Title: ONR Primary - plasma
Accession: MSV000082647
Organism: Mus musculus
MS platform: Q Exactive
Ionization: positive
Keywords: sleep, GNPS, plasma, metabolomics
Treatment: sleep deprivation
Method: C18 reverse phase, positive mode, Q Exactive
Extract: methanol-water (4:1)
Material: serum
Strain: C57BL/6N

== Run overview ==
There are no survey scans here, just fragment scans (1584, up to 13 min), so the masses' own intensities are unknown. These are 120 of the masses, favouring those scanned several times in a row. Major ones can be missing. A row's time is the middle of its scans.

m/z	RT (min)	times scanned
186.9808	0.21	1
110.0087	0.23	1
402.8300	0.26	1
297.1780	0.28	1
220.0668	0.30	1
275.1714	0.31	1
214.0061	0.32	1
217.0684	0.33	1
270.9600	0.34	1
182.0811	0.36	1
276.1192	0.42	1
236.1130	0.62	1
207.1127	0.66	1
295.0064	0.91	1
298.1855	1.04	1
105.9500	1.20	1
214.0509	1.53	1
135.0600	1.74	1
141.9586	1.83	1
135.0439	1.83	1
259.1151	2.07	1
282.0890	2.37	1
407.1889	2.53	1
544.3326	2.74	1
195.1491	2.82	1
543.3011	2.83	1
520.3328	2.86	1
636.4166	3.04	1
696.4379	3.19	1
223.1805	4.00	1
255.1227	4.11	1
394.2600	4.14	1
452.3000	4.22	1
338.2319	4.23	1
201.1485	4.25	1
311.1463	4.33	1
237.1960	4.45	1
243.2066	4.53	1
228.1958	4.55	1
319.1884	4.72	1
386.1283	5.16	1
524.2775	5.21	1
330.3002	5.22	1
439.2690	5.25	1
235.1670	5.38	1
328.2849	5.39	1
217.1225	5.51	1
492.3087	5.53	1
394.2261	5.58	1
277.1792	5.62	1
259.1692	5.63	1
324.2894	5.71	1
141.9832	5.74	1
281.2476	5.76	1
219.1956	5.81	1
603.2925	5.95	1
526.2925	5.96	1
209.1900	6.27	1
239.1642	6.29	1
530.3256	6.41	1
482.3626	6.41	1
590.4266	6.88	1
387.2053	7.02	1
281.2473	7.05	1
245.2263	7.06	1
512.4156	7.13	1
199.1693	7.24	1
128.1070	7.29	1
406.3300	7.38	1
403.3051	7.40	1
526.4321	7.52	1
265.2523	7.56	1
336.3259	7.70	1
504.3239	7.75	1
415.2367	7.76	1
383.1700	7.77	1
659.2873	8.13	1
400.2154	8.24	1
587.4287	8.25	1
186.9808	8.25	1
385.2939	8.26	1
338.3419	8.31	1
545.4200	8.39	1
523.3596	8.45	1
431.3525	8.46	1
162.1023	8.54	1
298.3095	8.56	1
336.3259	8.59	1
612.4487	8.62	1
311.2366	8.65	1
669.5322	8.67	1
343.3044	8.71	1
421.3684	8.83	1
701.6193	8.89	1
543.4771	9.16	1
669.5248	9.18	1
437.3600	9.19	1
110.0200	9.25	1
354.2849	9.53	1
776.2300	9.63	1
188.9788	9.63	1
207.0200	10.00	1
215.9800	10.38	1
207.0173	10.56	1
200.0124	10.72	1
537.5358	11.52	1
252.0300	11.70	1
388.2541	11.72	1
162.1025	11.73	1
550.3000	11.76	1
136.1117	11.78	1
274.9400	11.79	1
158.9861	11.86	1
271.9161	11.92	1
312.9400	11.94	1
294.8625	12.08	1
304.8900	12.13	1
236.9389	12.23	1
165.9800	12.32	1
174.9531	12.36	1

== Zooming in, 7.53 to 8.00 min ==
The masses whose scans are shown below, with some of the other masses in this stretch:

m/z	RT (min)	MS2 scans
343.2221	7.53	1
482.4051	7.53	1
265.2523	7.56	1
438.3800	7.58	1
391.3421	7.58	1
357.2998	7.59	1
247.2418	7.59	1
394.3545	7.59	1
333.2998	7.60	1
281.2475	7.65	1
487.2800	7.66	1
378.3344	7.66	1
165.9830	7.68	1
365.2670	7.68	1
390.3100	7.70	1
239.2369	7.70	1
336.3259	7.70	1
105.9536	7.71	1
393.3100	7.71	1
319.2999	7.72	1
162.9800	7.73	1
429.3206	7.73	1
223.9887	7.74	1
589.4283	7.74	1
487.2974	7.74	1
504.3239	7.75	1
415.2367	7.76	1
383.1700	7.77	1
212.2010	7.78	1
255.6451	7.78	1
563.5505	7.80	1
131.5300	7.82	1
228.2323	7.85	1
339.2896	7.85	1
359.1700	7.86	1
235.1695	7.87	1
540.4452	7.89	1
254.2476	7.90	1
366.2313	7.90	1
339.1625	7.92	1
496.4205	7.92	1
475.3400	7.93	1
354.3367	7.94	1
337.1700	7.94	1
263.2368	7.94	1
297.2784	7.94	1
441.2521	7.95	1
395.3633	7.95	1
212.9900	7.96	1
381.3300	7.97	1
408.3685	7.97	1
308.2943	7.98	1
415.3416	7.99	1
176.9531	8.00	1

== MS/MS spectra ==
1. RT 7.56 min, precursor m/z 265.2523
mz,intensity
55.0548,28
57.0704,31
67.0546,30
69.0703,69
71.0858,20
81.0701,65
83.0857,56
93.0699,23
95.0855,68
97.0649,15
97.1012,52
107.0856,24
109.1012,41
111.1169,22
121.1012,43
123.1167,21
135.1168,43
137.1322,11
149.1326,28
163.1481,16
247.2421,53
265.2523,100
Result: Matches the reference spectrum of FA 18:1: C18H34O2, ion [M+H-H2O]+. The chain is known only by its carbons and double bonds.
Assigned peaks:
55.0548: C4H7+
57.0704: C4H9+
67.0546: C5H7+
69.0703: C5H9+
71.0858: C5H11+
81.0701: C6H9+
83.0857: C6H11+
93.0699: C7H9+
95.0855: C7H11+
97.0649: C6H9O+
97.1012: C7H13+
107.0856: C8H11+
109.1012: C8H13+
111.1169: C8H15+
121.1012: C9H13+
123.1167: C9H15+
135.1168: C10H15+
137.1322: C10H17+
149.1326: C11H17+
163.1481: C12H19+
247.2421: C18H31+ (loss of H2O)
265.2523: precursor

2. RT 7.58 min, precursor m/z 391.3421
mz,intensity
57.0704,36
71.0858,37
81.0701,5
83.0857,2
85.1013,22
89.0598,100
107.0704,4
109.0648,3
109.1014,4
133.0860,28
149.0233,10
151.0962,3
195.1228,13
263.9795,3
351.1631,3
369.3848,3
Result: Tentatively 2-[2-[2-(2-tetradecoxyethoxy)ethoxy]ethoxy]ethanol, CCCCCCCCCCCCCCOCCOCCOCCOCCO or a related isomer (C22H46O5, [M+H]+). Class: Organooxygen compounds.
Assigned peaks:
57.0704: C4H9+
71.0858: C5H11+
81.0701: C6H9+
85.1013: C6H13+
195.1228: C8H19O5+

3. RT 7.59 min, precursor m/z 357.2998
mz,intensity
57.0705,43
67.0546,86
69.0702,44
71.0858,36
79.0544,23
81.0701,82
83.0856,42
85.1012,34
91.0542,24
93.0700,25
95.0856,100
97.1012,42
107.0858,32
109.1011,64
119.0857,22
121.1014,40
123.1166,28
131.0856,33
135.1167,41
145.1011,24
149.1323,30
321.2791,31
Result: Likely formula C21H40O4 ([M+H]+, ion C21H41O4+). Class: Fatty Acyls.
Assigned peaks:
57.0705: C4H9+
67.0546: C5H7+
69.0702: C5H9+
71.0858: C5H11+
79.0544: C6H7+
81.0701: C6H9+
83.0856: C6H11+
85.1012: C6H13+
91.0542: C7H7+
93.0700: C7H9+
95.0856: C7H11+
97.1012: C7H13+
107.0858: C8H11+
109.1011: C8H13+
119.0857: C9H11+
121.1014: C9H13+
123.1166: C9H15+
131.0856: C10H11+
135.1167: C10H15+
145.1011: C11H13+
149.1323: C11H17+
321.2791: C21H37O2+ (loss of 2 H2O)
Ranked candidates for C21H40O4 [M+H]+:
Japanic acid, O=C(O)CCCCCCCCCCCCCCCCCCCC(=O)O 0.46
none of these 0.54

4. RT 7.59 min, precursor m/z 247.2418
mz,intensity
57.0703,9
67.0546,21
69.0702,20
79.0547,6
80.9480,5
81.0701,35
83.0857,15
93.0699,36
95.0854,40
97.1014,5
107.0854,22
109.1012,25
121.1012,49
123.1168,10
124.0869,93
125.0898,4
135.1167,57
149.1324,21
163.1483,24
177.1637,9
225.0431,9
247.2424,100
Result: Appears at about the same time as scan 1, and the two masses fit one molecule, C18H34O2, as [M+H-H2O]+ there and [M+H-2H2O]+ here. The ion is then C18H31+.
Assigned peaks:
57.0703: C4H9+
67.0546: C5H7+
69.0702: C5H9+
79.0547: C6H7+
81.0701: C6H9+
83.0857: C6H11+
93.0699: C7H9+
95.0854: C7H11+
97.1014: C7H13+
107.0854: C8H11+
109.1012: C8H13+
121.1012: C9H13+
123.1168: C9H15+
135.1167: C10H15+
149.1324: C11H17+ (loss of C7H14)
163.1483: C12H19+ (loss of C6H12)
177.1637: C13H21+ (loss of C5H10)
247.2424: precursor

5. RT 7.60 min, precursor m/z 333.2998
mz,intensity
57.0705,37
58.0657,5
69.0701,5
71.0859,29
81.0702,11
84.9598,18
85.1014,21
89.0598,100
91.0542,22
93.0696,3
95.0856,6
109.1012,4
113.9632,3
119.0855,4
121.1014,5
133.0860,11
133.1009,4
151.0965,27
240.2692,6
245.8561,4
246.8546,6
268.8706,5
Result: Tentatively 2-[2-(2-tridecoxyethoxy)ethoxy]ethanol, CCCCCCCCCCCCCOCCOCCOCCO or a related isomer (C19H40O4, [M+H]+). Class: Organooxygen compounds.
Assigned peaks:
57.0705: C4H9+
69.0701: C5H9+
71.0859: C5H11+
81.0702: C6H9+
85.1014: C6H13+
91.0542: C7H7+
95.0856: C7H11+
109.1012: C8H13+
119.0855: C9H11+
121.1014: C9H13+
151.0965: C6H15O4+

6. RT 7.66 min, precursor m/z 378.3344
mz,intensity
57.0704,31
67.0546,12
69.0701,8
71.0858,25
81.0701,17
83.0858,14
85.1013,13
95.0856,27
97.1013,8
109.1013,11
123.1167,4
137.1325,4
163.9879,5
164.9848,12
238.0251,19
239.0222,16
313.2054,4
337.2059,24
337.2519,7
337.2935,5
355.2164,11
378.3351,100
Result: By mass alone: 137.1325 C10H17+, 123.1167 C9H15+, 109.1013 C8H13+, 97.1013 C7H13+, 95.0856 C7H11+, 85.1013 C6H13+, 83.0858 C6H11+, 81.0701 C6H9+, 71.0858 C5H11+, 69.0701 C5H9+, 67.0546 C5H7+, 57.0704 C4H9+. No confident formula. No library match.

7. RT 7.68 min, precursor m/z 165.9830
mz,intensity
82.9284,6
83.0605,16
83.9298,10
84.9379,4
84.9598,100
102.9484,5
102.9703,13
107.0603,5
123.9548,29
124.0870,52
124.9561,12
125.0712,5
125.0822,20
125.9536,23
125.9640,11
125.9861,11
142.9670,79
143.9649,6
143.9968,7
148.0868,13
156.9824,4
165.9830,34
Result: No confident formula. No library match.

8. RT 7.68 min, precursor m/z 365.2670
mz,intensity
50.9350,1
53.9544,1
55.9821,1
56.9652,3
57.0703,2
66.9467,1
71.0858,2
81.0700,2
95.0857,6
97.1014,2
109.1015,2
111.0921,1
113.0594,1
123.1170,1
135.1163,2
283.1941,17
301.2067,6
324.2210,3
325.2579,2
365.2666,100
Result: Best ion formula, uncertain: C22H37O4+. A better scan would help confirm this.

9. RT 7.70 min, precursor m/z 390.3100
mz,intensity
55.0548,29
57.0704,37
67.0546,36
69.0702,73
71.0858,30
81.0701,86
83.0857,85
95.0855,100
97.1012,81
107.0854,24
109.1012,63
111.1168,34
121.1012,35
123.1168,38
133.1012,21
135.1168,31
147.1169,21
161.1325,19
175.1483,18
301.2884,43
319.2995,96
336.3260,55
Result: By mass alone: 161.1325 C12H17+, 147.1169 C11H15+, 135.1168 C10H15+, 133.1012 C10H13+, 123.1168 C9H15+, 121.1012 C9H13+, 111.1168 C8H15+, 109.1012 C8H13+, 107.0854 C8H11+, 97.1012 C7H13+, 95.0855 C7H11+, 83.0857 C6H11+, 81.0701 C6H9+, 71.0858 C5H11+, 69.0702 C5H9+, 67.0546 C5H7+, 57.0704 C4H9+, 55.0548 C4H7+. No confident formula. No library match.

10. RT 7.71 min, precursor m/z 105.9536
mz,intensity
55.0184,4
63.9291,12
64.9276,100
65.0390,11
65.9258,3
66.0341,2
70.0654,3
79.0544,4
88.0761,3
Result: Likely inorganic or metal-containing ion. A better scan would help confirm this.

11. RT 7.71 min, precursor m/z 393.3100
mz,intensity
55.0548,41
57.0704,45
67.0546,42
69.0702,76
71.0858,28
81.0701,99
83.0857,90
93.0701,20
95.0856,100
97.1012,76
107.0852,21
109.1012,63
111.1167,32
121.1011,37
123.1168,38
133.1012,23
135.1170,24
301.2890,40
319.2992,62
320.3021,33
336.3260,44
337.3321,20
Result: By mass alone: 135.1170 C10H15+, 133.1012 C10H13+, 123.1168 C9H15+, 121.1011 C9H13+, 111.1167 C8H15+, 109.1012 C8H13+, 107.0852 C8H11+, 97.1012 C7H13+, 95.0856 C7H11+, 93.0701 C7H9+, 83.0857 C6H11+, 81.0701 C6H9+, 71.0858 C5H11+, 69.0702 C5H9+, 67.0546 C5H7+, 57.0704 C4H9+, 55.0548 C4H7+. Candidate ion formulas, none certain: C23H41N2O3+, score 0.38. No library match. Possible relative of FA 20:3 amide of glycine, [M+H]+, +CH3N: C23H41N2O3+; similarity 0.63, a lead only.

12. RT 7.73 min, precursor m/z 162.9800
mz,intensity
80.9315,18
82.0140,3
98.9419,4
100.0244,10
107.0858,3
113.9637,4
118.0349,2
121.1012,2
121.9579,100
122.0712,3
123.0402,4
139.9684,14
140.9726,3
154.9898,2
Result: Likely inorganic or metal-containing ion. A better scan would help confirm this.

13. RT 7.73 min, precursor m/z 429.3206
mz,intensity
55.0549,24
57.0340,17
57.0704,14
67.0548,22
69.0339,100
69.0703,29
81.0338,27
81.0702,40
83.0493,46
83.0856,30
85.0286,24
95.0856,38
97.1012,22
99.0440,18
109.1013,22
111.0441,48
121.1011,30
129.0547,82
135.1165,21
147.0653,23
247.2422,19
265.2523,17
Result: Tentatively Sorbitan monooleate, CCCCCCCCC=CCCCCCCCC(=O)OCC(O)C1OCC(O)C1O or a related isomer (C24H44O6, [M+H]+). Class: Fatty Acyls.
Assigned peaks:
55.0549: C4H7+
57.0340: C3H5O+
57.0704: C4H9+
67.0548: C5H7+
69.0339: C4H5O+
69.0703: C5H9+
81.0338: C5H5O+
81.0702: C6H9+
83.0493: C5H7O+
83.0856: C6H11+
85.0286: C4H5O2+
95.0856: C7H11+
97.1012: C7H13+
99.0440: C5H7O2+
109.1013: C8H13+
111.0441: C6H7O2+
121.1011: C9H13+
129.0547: C6H9O3+
135.1165: C10H15+
147.0653: C6H11O4+
247.2422: C18H31+
265.2523: C18H33O+
Ranked candidates for C24H44O6 [M+H]+:
Sorbitan monooleate, CCCCCCCCC=CCCCCCCCC(=O)OCC(O)C1OCC(O)C1O 0.50
CCCCCCCCC=CCCCCCCCC(=O)OC(CO)C1OCC(O)C1O 0.05
none of these 0.45

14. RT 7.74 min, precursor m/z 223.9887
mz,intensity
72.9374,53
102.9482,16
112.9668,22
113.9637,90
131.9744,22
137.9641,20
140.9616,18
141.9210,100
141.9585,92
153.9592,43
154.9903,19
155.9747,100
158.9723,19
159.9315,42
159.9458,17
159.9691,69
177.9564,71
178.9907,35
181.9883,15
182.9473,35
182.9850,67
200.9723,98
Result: Likely inorganic or metal-containing ion.

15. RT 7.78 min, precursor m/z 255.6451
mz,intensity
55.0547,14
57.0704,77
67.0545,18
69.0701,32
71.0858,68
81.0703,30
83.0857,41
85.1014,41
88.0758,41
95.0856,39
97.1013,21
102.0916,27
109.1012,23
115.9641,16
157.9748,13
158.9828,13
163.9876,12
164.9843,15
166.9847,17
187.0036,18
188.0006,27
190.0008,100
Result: By mass alone: 55.0547 C4H7+. No confident formula. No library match.

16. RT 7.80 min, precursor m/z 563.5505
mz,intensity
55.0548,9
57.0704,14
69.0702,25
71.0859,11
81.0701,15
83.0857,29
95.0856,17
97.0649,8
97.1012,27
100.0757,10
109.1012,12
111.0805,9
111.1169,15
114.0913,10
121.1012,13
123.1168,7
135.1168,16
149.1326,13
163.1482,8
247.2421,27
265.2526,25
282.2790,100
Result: Ion formula C36H71N2O2+; adduct and structure open. Class: Fatty Acyls.
Assigned peaks:
55.0548: C4H7+
57.0704: C4H9+
69.0702: C5H9+
71.0859: C5H11+
81.0701: C6H9+
83.0857: C6H11+
95.0856: C7H11+
97.0649: C6H9O+
97.1012: C7H13+
100.0757: C5H10NO+
109.1012: C8H13+
111.0805: C7H11O+
111.1169: C8H15+
114.0913: C6H12NO+
121.1012: C9H13+
123.1168: C9H15+
135.1168: C10H15+
149.1326: C11H17+
163.1482: C12H19+
247.2421: C18H31+
265.2526: C18H33O+
282.2790: C18H36NO+

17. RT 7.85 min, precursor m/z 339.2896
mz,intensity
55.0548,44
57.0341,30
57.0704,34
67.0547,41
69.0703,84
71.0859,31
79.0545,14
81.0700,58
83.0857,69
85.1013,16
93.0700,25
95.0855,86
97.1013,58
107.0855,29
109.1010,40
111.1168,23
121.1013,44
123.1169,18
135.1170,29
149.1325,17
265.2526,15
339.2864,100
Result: Lipid MG 18:1 (C21H40O4, [M+H-H2O]+), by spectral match. The chain is known only by its carbons and double bonds. Class: monoacylglycerol.
Assigned peaks:
55.0548: C4H7+
57.0341: C3H5O+
57.0704: C4H9+
67.0547: C5H7+
69.0703: C5H9+
71.0859: C5H11+
79.0545: C6H7+
81.0700: C6H9+
83.0857: C6H11+
85.1013: C6H13+
93.0700: C7H9+
95.0855: C7H11+
97.1013: C7H13+
107.0855: C8H11+
109.1010: C8H13+
111.1168: C8H15+
121.1013: C9H13+
123.1169: C9H15+
135.1170: C10H15+
149.1325: C11H17+
265.2526: C18H33O+ (loss of C3H6O2)
339.2864: precursor

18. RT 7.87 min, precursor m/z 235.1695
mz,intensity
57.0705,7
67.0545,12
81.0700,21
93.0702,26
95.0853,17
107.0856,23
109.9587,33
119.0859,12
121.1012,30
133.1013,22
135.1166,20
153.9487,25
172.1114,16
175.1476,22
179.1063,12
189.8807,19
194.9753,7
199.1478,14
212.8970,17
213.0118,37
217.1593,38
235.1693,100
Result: Ion formula C15H23O2+; adduct and structure open.
Assigned peaks:
57.0705: C4H9+
67.0545: C5H7+
81.0700: C6H9+
93.0702: C7H9+
95.0853: C7H11+
107.0856: C8H11+
119.0859: C9H11+
121.1012: C9H13+
133.1013: C10H13+
135.1166: C10H15+
175.1476: C13H19+ (loss of C2H4O2)
179.1063: C11H15O2+ (loss of C4H8)
199.1478: C15H19+ (loss of 2 H2O)
217.1593: C15H21O+ (loss of H2O)
235.1693: precursor

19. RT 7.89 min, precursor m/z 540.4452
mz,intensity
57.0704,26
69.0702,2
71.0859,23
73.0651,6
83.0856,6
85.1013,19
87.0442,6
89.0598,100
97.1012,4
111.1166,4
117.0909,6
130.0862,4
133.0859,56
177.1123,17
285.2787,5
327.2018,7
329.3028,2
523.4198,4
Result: Likely formula C28H58O8 ([M+NH4]+, ion C28H62NO8+). Class: Organooxygen compounds.
Assigned peaks:
57.0704: C4H9+
71.0859: C5H11+
73.0651: C4H9O+
83.0856: C6H11+
85.1013: C6H13+
87.0442: C4H7O2+
97.1012: C7H13+
117.0909: C6H13O2+
285.2787: C18H37O2+
327.2018: C14H31O8+
Ranked candidates for C28H58O8 [M+NH4]+:
CCCCCCCCCCCCCCOCCOCCOCCOCCOCCOCCOCCO 0.48
none of these 0.52

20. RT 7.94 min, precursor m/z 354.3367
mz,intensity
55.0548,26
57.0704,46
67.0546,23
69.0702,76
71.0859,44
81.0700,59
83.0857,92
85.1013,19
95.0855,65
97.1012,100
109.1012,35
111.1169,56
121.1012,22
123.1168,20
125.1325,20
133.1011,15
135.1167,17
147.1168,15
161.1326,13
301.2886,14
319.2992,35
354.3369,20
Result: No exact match. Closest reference: FA 22:1 amide ([M+H]+ 338.3417), shifted by +15.9949 (+O). Likely C22H43NO2, observed as [M+H]+. Reads as an extra oxygen (hydroxylated or oxidized form). The link is tentative.
Assigned peaks:
55.0548: C4H7+
57.0704: C4H9+
67.0546: C5H7+
69.0702: C5H9+
71.0859: C5H11+
81.0700: C6H9+
83.0857: C6H11+
85.1013: C6H13+
95.0855: C7H11+
97.1012: C7H13+
109.1012: C8H13+
111.1169: C8H15+
121.1012: C9H13+
123.1168: C9H15+
125.1325: C9H17+
135.1167: C10H15+
319.2992: C22H39O+ (loss of H2O + NH3)
354.3369: precursor

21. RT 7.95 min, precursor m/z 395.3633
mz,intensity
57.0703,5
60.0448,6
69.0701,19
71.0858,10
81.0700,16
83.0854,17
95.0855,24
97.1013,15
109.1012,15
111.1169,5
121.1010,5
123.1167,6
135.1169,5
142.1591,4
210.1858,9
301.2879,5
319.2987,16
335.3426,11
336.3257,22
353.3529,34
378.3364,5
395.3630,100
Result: Best ion formula, uncertain: C24H47N2O2+.
Assigned peaks:
57.0703: C4H9+
60.0448: C2H6NO+
69.0701: C5H9+
71.0858: C5H11+
81.0700: C6H9+
83.0854: C6H11+
95.0855: C7H11+
97.1013: C7H13+
109.1012: C8H13+
111.1169: C8H15+
121.1010: C9H13+
123.1167: C9H15+
135.1169: C10H15+
142.1591: C9H20N+
210.1858: C13H24NO+
301.2879: C22H37+
319.2987: C22H39O+ (loss of C2H8N2O)
335.3426: C22H43N2+ (loss of C2H4O2)
336.3257: C22H42NO+ (loss of C2H5NO)
353.3529: C22H45N2O+ (loss of C2H2O)
378.3364: C24H44NO2+ (loss of NH3)
395.3630: precursor

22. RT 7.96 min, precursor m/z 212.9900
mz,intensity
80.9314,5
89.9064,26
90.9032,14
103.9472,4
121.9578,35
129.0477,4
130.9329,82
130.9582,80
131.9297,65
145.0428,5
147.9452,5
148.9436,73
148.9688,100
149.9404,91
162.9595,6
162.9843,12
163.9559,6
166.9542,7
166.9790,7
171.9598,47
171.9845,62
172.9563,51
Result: Likely inorganic or metal-containing ion.

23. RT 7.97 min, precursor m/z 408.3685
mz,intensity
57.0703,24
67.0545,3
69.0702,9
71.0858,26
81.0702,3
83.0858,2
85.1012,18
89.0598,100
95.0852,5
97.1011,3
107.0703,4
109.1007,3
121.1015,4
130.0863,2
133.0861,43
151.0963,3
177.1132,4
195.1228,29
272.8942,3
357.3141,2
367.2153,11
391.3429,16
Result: Likely formula C22H46O5 ([M+NH4]+, ion C22H50NO5+). Class: Organooxygen compounds.
Assigned peaks:
57.0703: C4H9+
69.0702: C5H9+
71.0858: C5H11+
85.1012: C6H13+
95.0852: C7H11+
195.1228: C8H19O5+
391.3429: C22H47O5+ (loss of NH3)
Ranked candidates for C22H46O5 [M+NH4]+:
2-[2-[2-(2-tetradecoxyethoxy)ethoxy]ethoxy]ethanol, CCCCCCCCCCCCCCOCCOCCOCCOCCO 0.62
none of these 0.38

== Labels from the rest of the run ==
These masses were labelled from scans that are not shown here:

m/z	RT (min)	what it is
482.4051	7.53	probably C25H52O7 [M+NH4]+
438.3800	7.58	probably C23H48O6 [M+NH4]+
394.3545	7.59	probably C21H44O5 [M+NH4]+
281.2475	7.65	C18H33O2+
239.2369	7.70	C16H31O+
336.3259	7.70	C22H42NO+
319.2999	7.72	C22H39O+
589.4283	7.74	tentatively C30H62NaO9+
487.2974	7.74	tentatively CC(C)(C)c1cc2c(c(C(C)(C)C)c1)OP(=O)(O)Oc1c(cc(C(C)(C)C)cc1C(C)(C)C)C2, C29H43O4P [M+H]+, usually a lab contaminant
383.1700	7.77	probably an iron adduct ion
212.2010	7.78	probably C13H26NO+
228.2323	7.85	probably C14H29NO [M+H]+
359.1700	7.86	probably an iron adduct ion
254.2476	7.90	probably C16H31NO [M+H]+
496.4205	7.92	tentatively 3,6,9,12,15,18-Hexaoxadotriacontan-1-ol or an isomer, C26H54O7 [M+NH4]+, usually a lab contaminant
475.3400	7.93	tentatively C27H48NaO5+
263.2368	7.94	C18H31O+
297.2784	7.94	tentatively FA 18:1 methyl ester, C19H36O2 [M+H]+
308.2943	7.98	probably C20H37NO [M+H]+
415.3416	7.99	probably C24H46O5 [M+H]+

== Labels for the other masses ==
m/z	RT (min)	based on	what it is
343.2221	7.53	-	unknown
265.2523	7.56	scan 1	putatively FA 18:1, C18H34O2 [M+H-H2O]+
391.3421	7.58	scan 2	tentatively 2-[2-[2-(2-tetradecoxyethoxy)ethoxy]ethoxy]ethanol or an isomer, C22H46O5 [M+H]+, usually a lab contaminant
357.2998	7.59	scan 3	probably C21H40O4 [M+H]+
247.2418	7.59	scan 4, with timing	probably [M+H-2H2O]+ of the molecule that gives 265.2523 (putatively FA 18:1)
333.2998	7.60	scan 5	tentatively 2-[2-(2-tridecoxyethoxy)ethoxy]ethanol or an isomer, C19H40O4 [M+H]+, usually a lab contaminant
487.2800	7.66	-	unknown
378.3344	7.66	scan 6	unknown
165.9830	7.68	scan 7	unknown
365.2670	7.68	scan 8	tentatively C22H37O4+
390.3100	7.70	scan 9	unknown
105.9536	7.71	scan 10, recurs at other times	probably an inorganic or metal-containing ion (perhaps background, or a peak's tail)
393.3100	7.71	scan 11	unknown
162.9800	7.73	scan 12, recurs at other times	probably an inorganic or metal-containing ion (perhaps background, or a peak's tail)
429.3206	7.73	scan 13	tentatively Sorbitan monooleate or an isomer, C24H44O6 [M+H]+, usually a lab contaminant
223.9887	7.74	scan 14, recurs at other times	probably an inorganic or metal-containing ion (perhaps background, or a peak's tail)
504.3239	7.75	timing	probably [M+NH4]+ of the molecule that gives 487.2974 (C29H43O4P), usually a lab contaminant
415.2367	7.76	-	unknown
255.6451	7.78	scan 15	unknown
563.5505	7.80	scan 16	C36H71N2O2+
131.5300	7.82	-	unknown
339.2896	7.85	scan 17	putatively MG 18:1, C21H40O4 [M+H-H2O]+
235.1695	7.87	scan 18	C15H23O2+
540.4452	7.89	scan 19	probably C28H58O8 [M+NH4]+, in a PEG-type series, so probably a contaminant
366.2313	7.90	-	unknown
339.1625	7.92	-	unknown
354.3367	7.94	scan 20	probably C22H43NO2 [M+H]+
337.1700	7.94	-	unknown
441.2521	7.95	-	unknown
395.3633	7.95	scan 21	tentatively C24H47N2O2+
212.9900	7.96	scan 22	probably an inorganic or metal-containing ion
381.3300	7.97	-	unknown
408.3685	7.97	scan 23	probably C22H46O5 [M+NH4]+, in a PEG-type series, so probably a contaminant
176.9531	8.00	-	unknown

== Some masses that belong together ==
- At 7.56 min, 2 masses probably come from one molecule, putatively FA 18:1 (C18H34O2): 265.2523 [M+H-H2O]+ and 247.2418 [M+H-2H2O]+.
- At 7.74 min, 2 masses probably come from one molecule, tentatively CC(C)(C)c1cc2c(c(C(C)(C)C)c1)OP(=O)(O)Oc1c(cc(C(C)(C)C)cc1C(C)(C)C)C2 (C29H43O4P), usually a lab contaminant: 487.2974 [M+H]+ and 504.3239 [M+NH4]+.